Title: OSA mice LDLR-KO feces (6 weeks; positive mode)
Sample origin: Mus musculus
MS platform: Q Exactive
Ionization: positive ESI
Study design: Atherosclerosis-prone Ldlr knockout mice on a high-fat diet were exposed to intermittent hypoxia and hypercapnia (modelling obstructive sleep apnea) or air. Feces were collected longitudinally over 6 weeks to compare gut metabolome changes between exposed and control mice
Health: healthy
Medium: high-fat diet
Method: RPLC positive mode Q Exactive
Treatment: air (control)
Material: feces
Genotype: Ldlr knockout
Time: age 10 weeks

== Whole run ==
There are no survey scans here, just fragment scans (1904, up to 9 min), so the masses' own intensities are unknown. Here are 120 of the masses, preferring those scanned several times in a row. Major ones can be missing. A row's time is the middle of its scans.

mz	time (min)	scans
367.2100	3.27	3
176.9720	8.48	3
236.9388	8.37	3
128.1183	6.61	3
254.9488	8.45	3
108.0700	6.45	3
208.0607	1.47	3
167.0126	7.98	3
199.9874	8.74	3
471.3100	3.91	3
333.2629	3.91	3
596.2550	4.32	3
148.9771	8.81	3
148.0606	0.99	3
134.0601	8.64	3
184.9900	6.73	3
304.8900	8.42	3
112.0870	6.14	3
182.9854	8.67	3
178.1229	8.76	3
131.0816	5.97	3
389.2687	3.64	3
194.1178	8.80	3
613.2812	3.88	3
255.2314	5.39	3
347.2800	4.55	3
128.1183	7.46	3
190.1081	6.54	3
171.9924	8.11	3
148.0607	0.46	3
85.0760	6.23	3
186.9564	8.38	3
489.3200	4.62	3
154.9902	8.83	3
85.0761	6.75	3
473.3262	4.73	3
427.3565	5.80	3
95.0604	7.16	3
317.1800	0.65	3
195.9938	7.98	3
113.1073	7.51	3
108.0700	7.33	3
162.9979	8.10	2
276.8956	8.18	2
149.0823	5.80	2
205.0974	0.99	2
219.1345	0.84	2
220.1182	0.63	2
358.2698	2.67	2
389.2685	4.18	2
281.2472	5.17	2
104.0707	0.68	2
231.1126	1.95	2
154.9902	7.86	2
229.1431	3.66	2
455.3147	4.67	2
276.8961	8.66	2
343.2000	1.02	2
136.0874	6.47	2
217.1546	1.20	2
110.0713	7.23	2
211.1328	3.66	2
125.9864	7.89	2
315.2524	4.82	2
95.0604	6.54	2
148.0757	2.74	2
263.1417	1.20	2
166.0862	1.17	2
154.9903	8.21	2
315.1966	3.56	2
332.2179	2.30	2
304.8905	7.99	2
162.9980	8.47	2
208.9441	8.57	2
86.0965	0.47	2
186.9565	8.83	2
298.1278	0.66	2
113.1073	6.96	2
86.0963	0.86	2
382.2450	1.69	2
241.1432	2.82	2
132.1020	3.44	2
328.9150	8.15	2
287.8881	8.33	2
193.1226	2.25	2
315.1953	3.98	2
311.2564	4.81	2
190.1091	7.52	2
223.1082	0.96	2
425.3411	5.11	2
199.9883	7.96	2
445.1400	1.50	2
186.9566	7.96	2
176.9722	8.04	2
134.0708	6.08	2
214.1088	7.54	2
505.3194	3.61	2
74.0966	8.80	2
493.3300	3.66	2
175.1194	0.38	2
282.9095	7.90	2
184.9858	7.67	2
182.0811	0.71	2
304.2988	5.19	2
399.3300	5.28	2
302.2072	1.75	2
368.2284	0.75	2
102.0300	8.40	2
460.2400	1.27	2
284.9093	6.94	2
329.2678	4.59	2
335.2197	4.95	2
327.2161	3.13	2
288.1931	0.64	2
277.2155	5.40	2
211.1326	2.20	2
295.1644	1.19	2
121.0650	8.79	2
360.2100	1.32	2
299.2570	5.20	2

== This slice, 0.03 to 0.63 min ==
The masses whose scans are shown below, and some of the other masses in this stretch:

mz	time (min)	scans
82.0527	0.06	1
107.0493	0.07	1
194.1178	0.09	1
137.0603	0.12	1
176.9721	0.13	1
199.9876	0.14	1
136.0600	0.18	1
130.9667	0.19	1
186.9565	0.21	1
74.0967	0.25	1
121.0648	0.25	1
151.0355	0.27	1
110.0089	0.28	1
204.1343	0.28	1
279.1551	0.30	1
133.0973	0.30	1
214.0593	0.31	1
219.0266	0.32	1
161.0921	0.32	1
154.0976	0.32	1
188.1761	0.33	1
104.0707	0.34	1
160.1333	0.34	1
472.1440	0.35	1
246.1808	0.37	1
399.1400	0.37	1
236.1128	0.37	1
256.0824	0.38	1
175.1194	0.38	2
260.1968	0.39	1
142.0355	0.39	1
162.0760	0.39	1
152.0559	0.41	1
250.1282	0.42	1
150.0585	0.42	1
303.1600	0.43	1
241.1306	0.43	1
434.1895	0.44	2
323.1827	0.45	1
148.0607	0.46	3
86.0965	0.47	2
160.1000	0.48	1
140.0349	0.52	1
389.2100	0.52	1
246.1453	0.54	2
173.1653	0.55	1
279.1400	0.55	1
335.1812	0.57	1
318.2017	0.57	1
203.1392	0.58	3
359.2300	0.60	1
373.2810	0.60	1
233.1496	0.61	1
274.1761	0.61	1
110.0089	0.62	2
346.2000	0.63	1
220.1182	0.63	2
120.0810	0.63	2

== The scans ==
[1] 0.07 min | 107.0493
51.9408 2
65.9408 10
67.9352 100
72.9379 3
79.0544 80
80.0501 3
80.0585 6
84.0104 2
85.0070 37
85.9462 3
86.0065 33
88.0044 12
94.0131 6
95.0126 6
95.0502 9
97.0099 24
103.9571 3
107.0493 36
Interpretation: The ion is C7H7O+. Some main peaks are unassigned, so the spectrum may be mixed.

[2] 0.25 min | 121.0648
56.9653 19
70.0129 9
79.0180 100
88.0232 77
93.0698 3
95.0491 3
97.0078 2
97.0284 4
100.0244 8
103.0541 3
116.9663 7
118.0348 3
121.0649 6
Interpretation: The ion is C8H9O+.
Annotated peaks:
  121.0649 = C8H9O+ precursor
  79.0180 = C5H3O+ (loss of C3H6)

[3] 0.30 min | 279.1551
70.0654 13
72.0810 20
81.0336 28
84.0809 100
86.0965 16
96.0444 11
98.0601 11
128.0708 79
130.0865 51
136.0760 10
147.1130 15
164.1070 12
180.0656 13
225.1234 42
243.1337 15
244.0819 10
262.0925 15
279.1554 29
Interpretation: C11H23N2O6+; most likely C11H22N2O6 as [M+H]+. No structure assigned. Class: Carboxylic acids and derivatives.
Annotated peaks:
  279.1554 = C11H23N2O6+ precursor
  243.1337 = C11H19N2O4+ (loss of 2 H2O)
  225.1234 = C11H17N2O3+ (loss of 3 H2O)
  180.0656 = C9H10NO3+
  164.1070 = C10H14NO+
  147.1130 = C6H15N2O2+
  136.0760 = C8H10NO+
  130.0865 = C6H12NO2+
  128.0708 = C6H10NO2+
  98.0601 = C5H8NO+
  96.0444 = C5H6NO+
  86.0965 = C5H12N+
  84.0809 = C5H10N+
  81.0336 = C5H5O+
  72.0810 = C4H10N+
  70.0654 = C4H8N+
Chance of each structure for C11H22N2O6 [M+H]+:
  NC(CCCCNCC(=O)C(O)C(O)CO)C(=O)O: 0.40
  NC(CCCCNCC1(O)OCC(O)C1O)C(=O)O: 0.23
  not listed: 0.37

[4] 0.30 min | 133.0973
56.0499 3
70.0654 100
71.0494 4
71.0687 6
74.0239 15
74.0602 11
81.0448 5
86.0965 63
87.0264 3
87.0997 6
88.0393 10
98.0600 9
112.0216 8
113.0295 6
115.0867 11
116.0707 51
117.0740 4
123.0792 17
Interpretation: The ion is C5H13N2O2+. Class: Carboxylic acids and derivatives.
Annotated peaks:
  116.0707 = C5H10NO2+ (loss of NH3)
  115.0867 = C5H11N2O+ (loss of H2O)
  98.0600 = C5H8NO+ (loss of H2O + NH3)
  88.0393 = C3H6NO2+ (loss of C2H7N)
  81.0448 = C4H5N2+
  74.0602 = C3H8NO+ (loss of C2H5NO)
  74.0239 = C2H4NO2+ (loss of C3H9N)
  70.0654 = C4H8N+ (loss of CH5NO2)

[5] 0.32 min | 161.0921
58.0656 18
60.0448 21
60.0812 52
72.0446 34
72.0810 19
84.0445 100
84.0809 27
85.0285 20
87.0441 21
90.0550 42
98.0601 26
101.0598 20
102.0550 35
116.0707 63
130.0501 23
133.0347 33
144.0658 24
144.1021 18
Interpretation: C6H13N2O3+; most likely C6H12N2O3 as [M+H]+. No structure assigned.
Annotated peaks:
  144.0658 = C6H10NO3+ (loss of NH3)
  130.0501 = C5H8NO3+ (loss of CH5N)
  116.0707 = C5H10NO2+ (loss of CH3NO)
  102.0550 = C4H8NO2+ (loss of C2H5NO)
  101.0598 = C5H9O2+ (loss of CH4N2O)
  98.0601 = C5H8NO+ (loss of CH5NO2)
  90.0550 = C3H8NO2+ (loss of C3H5NO)
  87.0441 = C4H7O2+ (loss of C2H6N2O)
  85.0285 = C4H5O2+ (loss of C2H8N2O)
  84.0809 = C5H10N+ (loss of CH3NO3)
  84.0445 = C4H6NO+ (loss of C2H7NO2)
  72.0810 = C4H10N+ (loss of C2H3NO3)
  72.0446 = C3H6NO+ (loss of C3H7NO2)
  60.0812 = C3H10N+
  60.0448 = C2H6NO+
  58.0656 = C3H8N+

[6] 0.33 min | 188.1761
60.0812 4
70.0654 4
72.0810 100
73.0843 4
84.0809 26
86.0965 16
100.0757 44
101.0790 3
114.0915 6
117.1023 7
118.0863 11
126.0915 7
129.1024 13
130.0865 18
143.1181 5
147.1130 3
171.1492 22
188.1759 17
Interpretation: [M+H]+, C9H21N3O, CC(=O)NCCCNCCCCN, N1-Acetylspermidine [level 2]. Belongs to Carboximidic acids and derivatives.
Annotated peaks:
  188.1759 = C9H22N3O+ precursor
  171.1492 = C9H19N2O+ (loss of NH3)
  143.1181 = C7H15N2O+ (loss of C2H7N)
  129.1024 = C6H13N2O+ from *CNCCCNC(C)=O
  117.1023 = C5H13N2O+ from *NCCCNC(C)=O
  114.0915 = C6H12NO+ (loss of C3H10N2)
  100.0757 = C5H10NO+ from *CCCNC(C)=O
  86.0965 = C5H12N+
  84.0809 = C5H10N+
  72.0810 = C4H10N+ from *CCCCN
  70.0654 = C4H8N+
  60.0812 = C3H10N+

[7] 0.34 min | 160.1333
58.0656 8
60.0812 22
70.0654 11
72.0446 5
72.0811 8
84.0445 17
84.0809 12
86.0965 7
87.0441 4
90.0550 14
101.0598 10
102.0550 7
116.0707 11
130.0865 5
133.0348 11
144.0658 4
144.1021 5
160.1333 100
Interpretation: The ion is C8H18NO2+.
Annotated peaks:
  160.1333 = C8H18NO2+ precursor
  144.1021 = C7H14NO2+ (loss of CH4)
  130.0865 = C6H12NO2+ (loss of C2H6)
  116.0707 = C5H10NO2+ (loss of C3H8)
  102.0550 = C4H8NO2+ (loss of C4H10)
  101.0598 = C5H9O2+ (loss of C3H9N)
  90.0550 = C3H8NO2+ (loss of C5H10)
  87.0441 = C4H7O2+ (loss of C4H11N)
  86.0965 = C5H12N+ (loss of C3H6O2)
  84.0809 = C5H10N+ (loss of C3H8O2)
  84.0445 = C4H6NO+
  72.0811 = C4H10N+ (loss of C4H8O2)
  72.0446 = C3H6NO+ (loss of C5H12O)
  70.0654 = C4H8N+ (loss of C4H10O2)
  60.0812 = C3H10N+
  58.0656 = C3H8N+

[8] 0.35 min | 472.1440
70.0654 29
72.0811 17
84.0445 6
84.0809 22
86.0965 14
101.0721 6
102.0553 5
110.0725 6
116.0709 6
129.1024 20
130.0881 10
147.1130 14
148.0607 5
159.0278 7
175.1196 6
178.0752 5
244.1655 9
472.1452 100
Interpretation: C17H31KN5O4S2+; most likely C17H31N5O4S2 as [M+K]+. No structure assigned. This ion alone may not settle the call.
Annotated peaks:
  472.1452 = C17H31KN5O4S2+ precursor
  244.1655 = C11H22N3O3+
  175.1196 = C6H15N4O2+
  147.1130 = C6H15N2O2+
  129.1024 = C6H13N2O+
  116.0709 = C5H10NO2+
  102.0553 = C4H8NO2+
  101.0721 = C4H9N2O+
  86.0965 = C5H12N+
  84.0809 = C5H10N+
  84.0445 = C4H6NO+
  72.0811 = C4H10N+
  70.0654 = C4H8N+

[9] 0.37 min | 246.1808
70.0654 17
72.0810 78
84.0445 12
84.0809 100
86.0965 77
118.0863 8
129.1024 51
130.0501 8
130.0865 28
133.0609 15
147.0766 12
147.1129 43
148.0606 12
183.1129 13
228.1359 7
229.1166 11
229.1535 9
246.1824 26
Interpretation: C11H24N3O3+; most likely C11H23N3O3 as [M+H]+. No structure assigned. Class: Carboxylic acids and derivatives.
Annotated peaks:
  246.1824 = C11H24N3O3+ precursor
  229.1535 = C11H21N2O3+ (loss of NH3)
  183.1129 = C9H15N2O2+
  147.1129 = C6H15N2O2+ (loss of C5H9NO)
  147.0766 = C5H11N2O3+ (loss of C6H13N)
  133.0609 = C4H9N2O3+
  130.0865 = C6H12NO2+
  130.0501 = C5H8NO3+
  129.1024 = C6H13N2O+
  118.0863 = C5H12NO2+
  86.0965 = C5H12N+
  84.0809 = C5H10N+
  84.0445 = C4H6NO+
  72.0810 = C4H10N+
  70.0654 = C4H8N+
Chance of each structure for C11H23N3O3 [M+H]+:
  Valyllysine, CC(C)C(N)C(=O)NC(CCCCN)C(=O)O: 0.39
  Lysylvaline, CC(C)C(NC(=O)C(N)CCCCN)C(=O)O: 0.05
  not listed: 0.56

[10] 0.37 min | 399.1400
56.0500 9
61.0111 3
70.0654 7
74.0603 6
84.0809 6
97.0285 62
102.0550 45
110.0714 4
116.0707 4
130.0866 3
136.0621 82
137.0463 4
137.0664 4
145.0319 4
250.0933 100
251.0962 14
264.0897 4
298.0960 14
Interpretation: The ion is C15H23N6O5S+. Class: 5'-deoxyribonucleosides.
Annotated peaks:
  250.0933 = C10H12N5O3+
  145.0319 = C6H9O2S+
  137.0463 = C5H5N4O+
  136.0621 = C5H6N5+
  102.0550 = C4H8NO2+
  97.0285 = C5H5O2+
  84.0809 = C5H10N+
  74.0603 = C3H8NO+
  70.0654 = C4H8N+
  56.0500 = C3H6N+

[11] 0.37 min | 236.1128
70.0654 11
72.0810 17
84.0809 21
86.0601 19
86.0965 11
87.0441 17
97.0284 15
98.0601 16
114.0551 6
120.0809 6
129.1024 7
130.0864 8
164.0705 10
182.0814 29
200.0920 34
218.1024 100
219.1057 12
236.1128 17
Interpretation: C9H18NO6+; most likely C9H17NO6 as [M+H]+. No structure assigned. Class: Carboxylic acids and derivatives.
Annotated peaks:
  236.1128 = C9H18NO6+ precursor
  218.1024 = C9H16NO5+ (loss of H2O)
  200.0920 = C9H14NO4+ (loss of 2 H2O)
  182.0814 = C9H12NO3+ (loss of 3 H2O)
  164.0705 = C9H10NO2+
  130.0864 = C6H12NO2+
  120.0809 = C8H10N+
  114.0551 = C5H8NO2+
  98.0601 = C5H8NO+
  97.0284 = C5H5O2+
  87.0441 = C4H7O2+
  86.0965 = C5H12N+
  86.0601 = C4H8NO+
  84.0809 = C5H10N+
  72.0810 = C4H10N+
  70.0654 = C4H8N+

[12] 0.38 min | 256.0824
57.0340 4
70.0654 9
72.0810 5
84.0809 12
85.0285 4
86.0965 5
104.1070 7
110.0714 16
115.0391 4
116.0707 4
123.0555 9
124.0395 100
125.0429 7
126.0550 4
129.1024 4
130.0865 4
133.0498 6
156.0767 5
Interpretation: The ion is C11H14NO6+.
Annotated peaks:
  133.0498 = C5H9O4+
  124.0395 = C6H6NO2+
  84.0809 = C5H10N+
  72.0810 = C4H10N+
  70.0654 = C4H8N+

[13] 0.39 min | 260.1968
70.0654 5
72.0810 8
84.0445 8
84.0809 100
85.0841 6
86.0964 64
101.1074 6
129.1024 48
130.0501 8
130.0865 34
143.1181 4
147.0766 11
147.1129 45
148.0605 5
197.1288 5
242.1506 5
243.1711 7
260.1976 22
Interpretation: C12H26N3O3+; most likely C12H25N3O3 as [M+H]+. No structure assigned. Class: Carboxylic acids and derivatives.
Annotated peaks:
  260.1976 = C12H26N3O3+ precursor
  243.1711 = C12H23N2O3+ (loss of NH3)
  197.1288 = C10H17N2O2+
  147.1129 = C6H15N2O2+
  147.0766 = C5H11N2O3+
  143.1181 = C7H15N2O+
  130.0865 = C6H12NO2+
  130.0501 = C5H8NO3+
  129.1024 = C6H13N2O+
  101.1074 = C5H13N2+
  86.0964 = C5H12N+
  84.0809 = C5H10N+
  84.0445 = C4H6NO+
  72.0810 = C4H10N+
  70.0654 = C4H8N+
Chance of each structure for C12H25N3O3 [M+H]+:
  leucyllysine, CC(C)CC(N)C(=O)NC(CCCCN)C(=O)O: 0.13
  isoleucyl-lysine, CCC(C)C(N)C(=O)NC(CCCCN)C(=O)O: 0.04
  not listed: 0.83

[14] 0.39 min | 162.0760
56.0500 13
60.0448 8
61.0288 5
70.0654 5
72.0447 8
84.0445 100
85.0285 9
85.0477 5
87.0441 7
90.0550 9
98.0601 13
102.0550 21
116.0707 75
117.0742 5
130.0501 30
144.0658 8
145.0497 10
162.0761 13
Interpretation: Level 3: C6H11NO4 | [M+H]+ | Glutamic acid gamma methyl ester or isomer | COC(=O)CCC(N)C(=O)O.
Annotated peaks:
  162.0761 = C6H12NO4+ precursor
  145.0497 = C6H9O4+ (loss of NH3)
  144.0658 = C6H10NO3+ (loss of H2O)
  130.0501 = C5H8NO3+ (loss of CH4O)
  116.0707 = C5H10NO2+ (loss of CH2O2)
  102.0550 = C4H8NO2+ (loss of C2H4O2)
  98.0601 = C5H8NO+ (loss of CH2O2 + H2O)
  85.0285 = C4H5O2+ (loss of C2H7NO2)
  84.0445 = C4H6NO+ (loss of C2H6O3)
  56.0500 = C3H6N+

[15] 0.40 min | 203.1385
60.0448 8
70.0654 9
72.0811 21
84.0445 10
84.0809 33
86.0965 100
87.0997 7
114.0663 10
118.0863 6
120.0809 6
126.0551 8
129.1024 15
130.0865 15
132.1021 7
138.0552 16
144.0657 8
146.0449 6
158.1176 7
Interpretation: C9H19N2O3+; most likely C9H18N2O3 as [M+H]+. No structure assigned. Class: Carboxylic acids and derivatives.
Annotated peaks:
  158.1176 = C8H16NO2+ (loss of CH3NO)
  144.0657 = C6H10NO3+ (loss of C3H9N)
  132.1021 = C6H14NO2+ (loss of C3H5NO)
  130.0865 = C6H12NO2+ (loss of C3H7NO)
  129.1024 = C6H13N2O+ (loss of C3H6O2)
  126.0551 = C6H8NO2+
  120.0809 = C8H10N+
  118.0863 = C5H12NO2+ (loss of C4H7NO)
  86.0965 = C5H12N+
  84.0809 = C5H10N+
  84.0445 = C4H6NO+
  72.0811 = C4H10N+
  70.0654 = C4H8N+
  60.0448 = C2H6NO+

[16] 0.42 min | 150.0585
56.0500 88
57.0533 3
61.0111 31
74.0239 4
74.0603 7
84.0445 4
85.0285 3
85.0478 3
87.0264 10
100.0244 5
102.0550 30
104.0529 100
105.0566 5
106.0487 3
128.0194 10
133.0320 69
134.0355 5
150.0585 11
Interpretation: The ion is C5H12NO2S+. Class: Carboxylic acids and derivatives.
Annotated peaks:
  150.0585 = C5H12NO2S+ precursor
  133.0320 = C5H9O2S+ (loss of NH3)
  104.0529 = C4H10NS+ (loss of CH2O2)
  102.0550 = C4H8NO2+ (loss of CH4S)
  87.0264 = C4H7S+ (loss of CH5NO2)
  84.0445 = C4H6NO+
  74.0603 = C3H8NO+ (loss of C2H4OS)
  74.0239 = C2H4NO2+ (loss of C3H8S)
  61.0111 = C2H5S+ (loss of C3H7NO2)
  56.0500 = C3H6N+ (loss of C2H6O2S)

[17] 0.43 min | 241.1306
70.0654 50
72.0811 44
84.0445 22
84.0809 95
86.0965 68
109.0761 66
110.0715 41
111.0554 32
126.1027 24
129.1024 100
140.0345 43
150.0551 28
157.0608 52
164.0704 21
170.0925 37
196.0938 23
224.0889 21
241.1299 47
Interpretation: [M+H]+ of C10H16N4O3; a weak lead is Anserine, Cn1cncc1CC(NC(=O)CCN)C(=O)O or something close to it. A better scan would help confirm this.
Annotated peaks:
  241.1299 = C10H17N4O3+ precursor
  170.0925 = C7H12N3O2+ (loss of C3H5NO)
  164.0704 = C9H10NO2+ (loss of CH7N3O)
  157.0608 = C6H9N2O3+ (loss of C4H8N2)
  150.0551 = C8H8NO2+ (loss of C2H9N3O)
  140.0345 = C6H6NO3+
  129.1024 = C6H13N2O+
  126.1027 = C6H12N3+
  111.0554 = C5H7N2O+
  110.0715 = C5H8N3+
  109.0761 = C6H9N2+
  86.0965 = C5H12N+
  84.0809 = C5H10N+
  84.0445 = C4H6NO+
  72.0811 = C4H10N+
  70.0654 = C4H8N+
Chance of each structure for C10H16N4O3 [M+H]+:
  Anserine, Cn1cncc1CC(NC(=O)CCN)C(=O)O: 0.29
  Cn1cnc(CC(N)C(=O)OC(=O)CCN)c1: 0.03
  not listed: 0.68

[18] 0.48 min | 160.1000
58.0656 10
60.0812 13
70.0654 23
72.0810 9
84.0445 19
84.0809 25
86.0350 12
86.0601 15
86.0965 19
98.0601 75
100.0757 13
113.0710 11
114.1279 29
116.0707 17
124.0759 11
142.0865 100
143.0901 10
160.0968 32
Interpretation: Not annotated.

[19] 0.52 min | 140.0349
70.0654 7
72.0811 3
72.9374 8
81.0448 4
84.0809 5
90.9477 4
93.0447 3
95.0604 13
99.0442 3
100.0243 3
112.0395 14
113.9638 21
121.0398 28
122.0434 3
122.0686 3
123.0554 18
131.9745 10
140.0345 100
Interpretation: Ion formula probably C6H6NO3+.

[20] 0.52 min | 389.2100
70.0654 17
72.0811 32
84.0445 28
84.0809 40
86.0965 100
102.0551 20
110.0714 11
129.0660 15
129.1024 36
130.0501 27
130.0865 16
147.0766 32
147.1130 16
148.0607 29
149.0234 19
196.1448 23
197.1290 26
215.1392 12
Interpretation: Low-mass fragments fit 130.0501 C5H8NO3+, 102.0551 C4H8NO2+, 86.0965 C5H12N+, 84.0809 C5H10N+, 84.0445 C4H6NO+, 72.0811 C4H10N+, 70.0654 C4H8N+. Formula candidates: C18H33N2O5S+, score 0.23; C21H29N2O5+, score 0.15.

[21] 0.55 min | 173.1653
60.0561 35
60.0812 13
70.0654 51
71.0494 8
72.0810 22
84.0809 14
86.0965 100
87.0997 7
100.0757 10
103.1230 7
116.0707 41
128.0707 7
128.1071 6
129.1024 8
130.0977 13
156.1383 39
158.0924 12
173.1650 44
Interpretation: C9H21N2O+; most likely C9H20N2O as [M+H]+. No structure assigned. Class: Carboximidic acids and derivatives.
Annotated peaks:
  173.1650 = C9H21N2O+ precursor
  156.1383 = C9H18NO+ (loss of NH3)
  129.1024 = C6H13N2O+ (loss of C3H8)
  128.1071 = C7H14NO+ (loss of C2H7N)
  103.1230 = C5H15N2+ (loss of C4H6O)
  100.0757 = C5H10NO+ (loss of C4H11N)
  86.0965 = C5H12N+ (loss of C4H9NO)
  84.0809 = C5H10N+ (loss of C4H11NO)
  72.0810 = C4H10N+
  71.0494 = C4H7O+
  70.0654 = C4H8N+
  60.0812 = C3H10N+

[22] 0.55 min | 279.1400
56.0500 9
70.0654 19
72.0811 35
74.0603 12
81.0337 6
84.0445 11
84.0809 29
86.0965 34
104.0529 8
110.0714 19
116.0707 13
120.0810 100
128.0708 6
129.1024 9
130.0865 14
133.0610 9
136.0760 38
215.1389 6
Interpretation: Low-mass fragments fit 116.0707 C5H10NO2+, 84.0445 C4H6NO+, 74.0603 C3H8NO+, 72.0811 C4H10N+, 70.0654 C4H8N+, 56.0500 C3H6N+.

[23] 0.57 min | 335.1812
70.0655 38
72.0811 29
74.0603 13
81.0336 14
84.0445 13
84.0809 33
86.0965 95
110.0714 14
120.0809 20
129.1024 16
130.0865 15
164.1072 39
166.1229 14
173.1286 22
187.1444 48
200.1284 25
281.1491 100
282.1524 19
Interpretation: Neutral losses: 3 H2O to 281.1491, C6H10O5 to 173.1286. Formula candidates: C14H27N2O7+, score 0.57; C15H31N2O2S2+, score 0.17. If right, neutral C14H26N2O7, [M+H]+. If C14H27N2O7+: fragments: 281.1491 C14H21N2O4+, 200.1284 C10H18NO3+, 187.1444 C9H19N2O2+, 173.1286 C8H17N2O2+, 166.1229 C10H16NO+, 164.1072 C10H14NO+, 130.0865 C6H12NO2+, 129.1024 C6H13N2O+, 120.0809 C8H10N+, 86.0965 C5H12N+, 84.0809 C5H10N+, 84.0445 C4H6NO+, 81.0336 C5H5O+, 74.0603 C3H8NO+, 72.0811 C4H10N+, 70.0655 C4H8N+.

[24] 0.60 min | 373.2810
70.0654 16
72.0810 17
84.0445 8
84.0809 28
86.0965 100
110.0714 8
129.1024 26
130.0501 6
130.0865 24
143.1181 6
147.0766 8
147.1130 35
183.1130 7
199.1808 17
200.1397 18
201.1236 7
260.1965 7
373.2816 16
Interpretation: Tentative: isoleucylisoleucyllysine (C18H36N4O4, [M+H]+), CCC(C)C(N)C(=O)NC(C(=O)NC(CCCCN)C(=O)O)C(C)CC, or a close isomer. Compound class: Organic Polymers / Polypeptides.
Annotated peaks:
  373.2816 = C18H37N4O4+ precursor
  260.1965 = C12H26N3O3+
  199.1808 = C11H23N2O+
  183.1130 = C9H15N2O2+
  147.1130 = C6H15N2O2+
  130.0865 = C6H12NO2+
  130.0501 = C5H8NO3+
  129.1024 = C6H13N2O+
  110.0714 = C5H8N3+
  86.0965 = C5H12N+
  84.0809 = C5H10N+
  84.0445 = C4H6NO+
  72.0810 = C4H10N+
  70.0654 = C4H8N+

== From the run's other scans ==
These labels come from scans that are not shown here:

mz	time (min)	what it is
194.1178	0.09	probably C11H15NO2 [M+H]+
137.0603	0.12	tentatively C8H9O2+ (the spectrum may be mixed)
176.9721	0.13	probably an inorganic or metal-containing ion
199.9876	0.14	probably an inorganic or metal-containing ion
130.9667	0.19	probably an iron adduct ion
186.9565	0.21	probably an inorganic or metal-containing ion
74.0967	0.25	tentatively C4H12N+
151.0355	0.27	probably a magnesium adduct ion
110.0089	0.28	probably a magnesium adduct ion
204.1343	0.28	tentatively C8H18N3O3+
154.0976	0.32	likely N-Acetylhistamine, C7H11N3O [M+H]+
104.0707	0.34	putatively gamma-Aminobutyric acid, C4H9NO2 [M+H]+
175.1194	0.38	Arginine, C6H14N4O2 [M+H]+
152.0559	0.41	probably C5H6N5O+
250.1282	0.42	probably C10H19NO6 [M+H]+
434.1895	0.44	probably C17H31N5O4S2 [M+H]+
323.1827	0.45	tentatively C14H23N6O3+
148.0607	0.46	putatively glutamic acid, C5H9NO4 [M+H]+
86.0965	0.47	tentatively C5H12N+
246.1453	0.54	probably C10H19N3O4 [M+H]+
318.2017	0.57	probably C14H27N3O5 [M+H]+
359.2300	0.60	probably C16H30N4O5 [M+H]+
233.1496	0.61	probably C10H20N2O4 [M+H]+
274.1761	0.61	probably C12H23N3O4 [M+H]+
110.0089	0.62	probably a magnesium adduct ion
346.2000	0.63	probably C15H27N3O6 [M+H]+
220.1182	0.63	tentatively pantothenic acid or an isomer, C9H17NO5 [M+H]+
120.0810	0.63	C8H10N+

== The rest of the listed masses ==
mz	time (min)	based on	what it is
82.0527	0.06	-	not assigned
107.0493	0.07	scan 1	probably C7H7O+ (the spectrum may be mixed)
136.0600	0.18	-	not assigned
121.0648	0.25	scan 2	C8H9O+
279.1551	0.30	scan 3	probably C11H22N2O6 [M+H]+
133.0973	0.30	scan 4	C5H13N2O2+
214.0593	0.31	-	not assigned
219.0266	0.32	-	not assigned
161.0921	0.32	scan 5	probably C6H12N2O3 [M+H]+
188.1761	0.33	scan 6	putatively N1-Acetylspermidine, C9H21N3O [M+H]+
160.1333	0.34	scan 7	C8H18NO2+
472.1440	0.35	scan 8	probably C17H31N5O4S2 [M+K]+
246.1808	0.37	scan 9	probably C11H23N3O3 [M+H]+
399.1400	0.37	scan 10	C15H23N6O5S+
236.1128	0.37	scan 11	probably C9H17NO6 [M+H]+
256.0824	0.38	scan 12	C11H14NO6+
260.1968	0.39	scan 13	probably C12H25N3O3 [M+H]+
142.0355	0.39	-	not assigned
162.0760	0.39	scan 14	tentatively Glutamic acid gamma methyl ester or an isomer, C6H11NO4 [M+H]+
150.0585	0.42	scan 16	C5H12NO2S+
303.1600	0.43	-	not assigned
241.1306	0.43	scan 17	tentatively Anserine or an isomer, C10H16N4O3 [M+H]+
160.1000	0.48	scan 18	not assigned
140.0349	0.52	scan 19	tentatively C6H6NO3+
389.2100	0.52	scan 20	not assigned
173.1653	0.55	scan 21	probably C9H20N2O [M+H]+
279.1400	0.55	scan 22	not assigned
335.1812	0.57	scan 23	not assigned
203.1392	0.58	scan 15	probably C9H18N2O3 [M+H]+
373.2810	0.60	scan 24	tentatively isoleucylisoleucyllysine or an isomer, C18H36N4O4 [M+H]+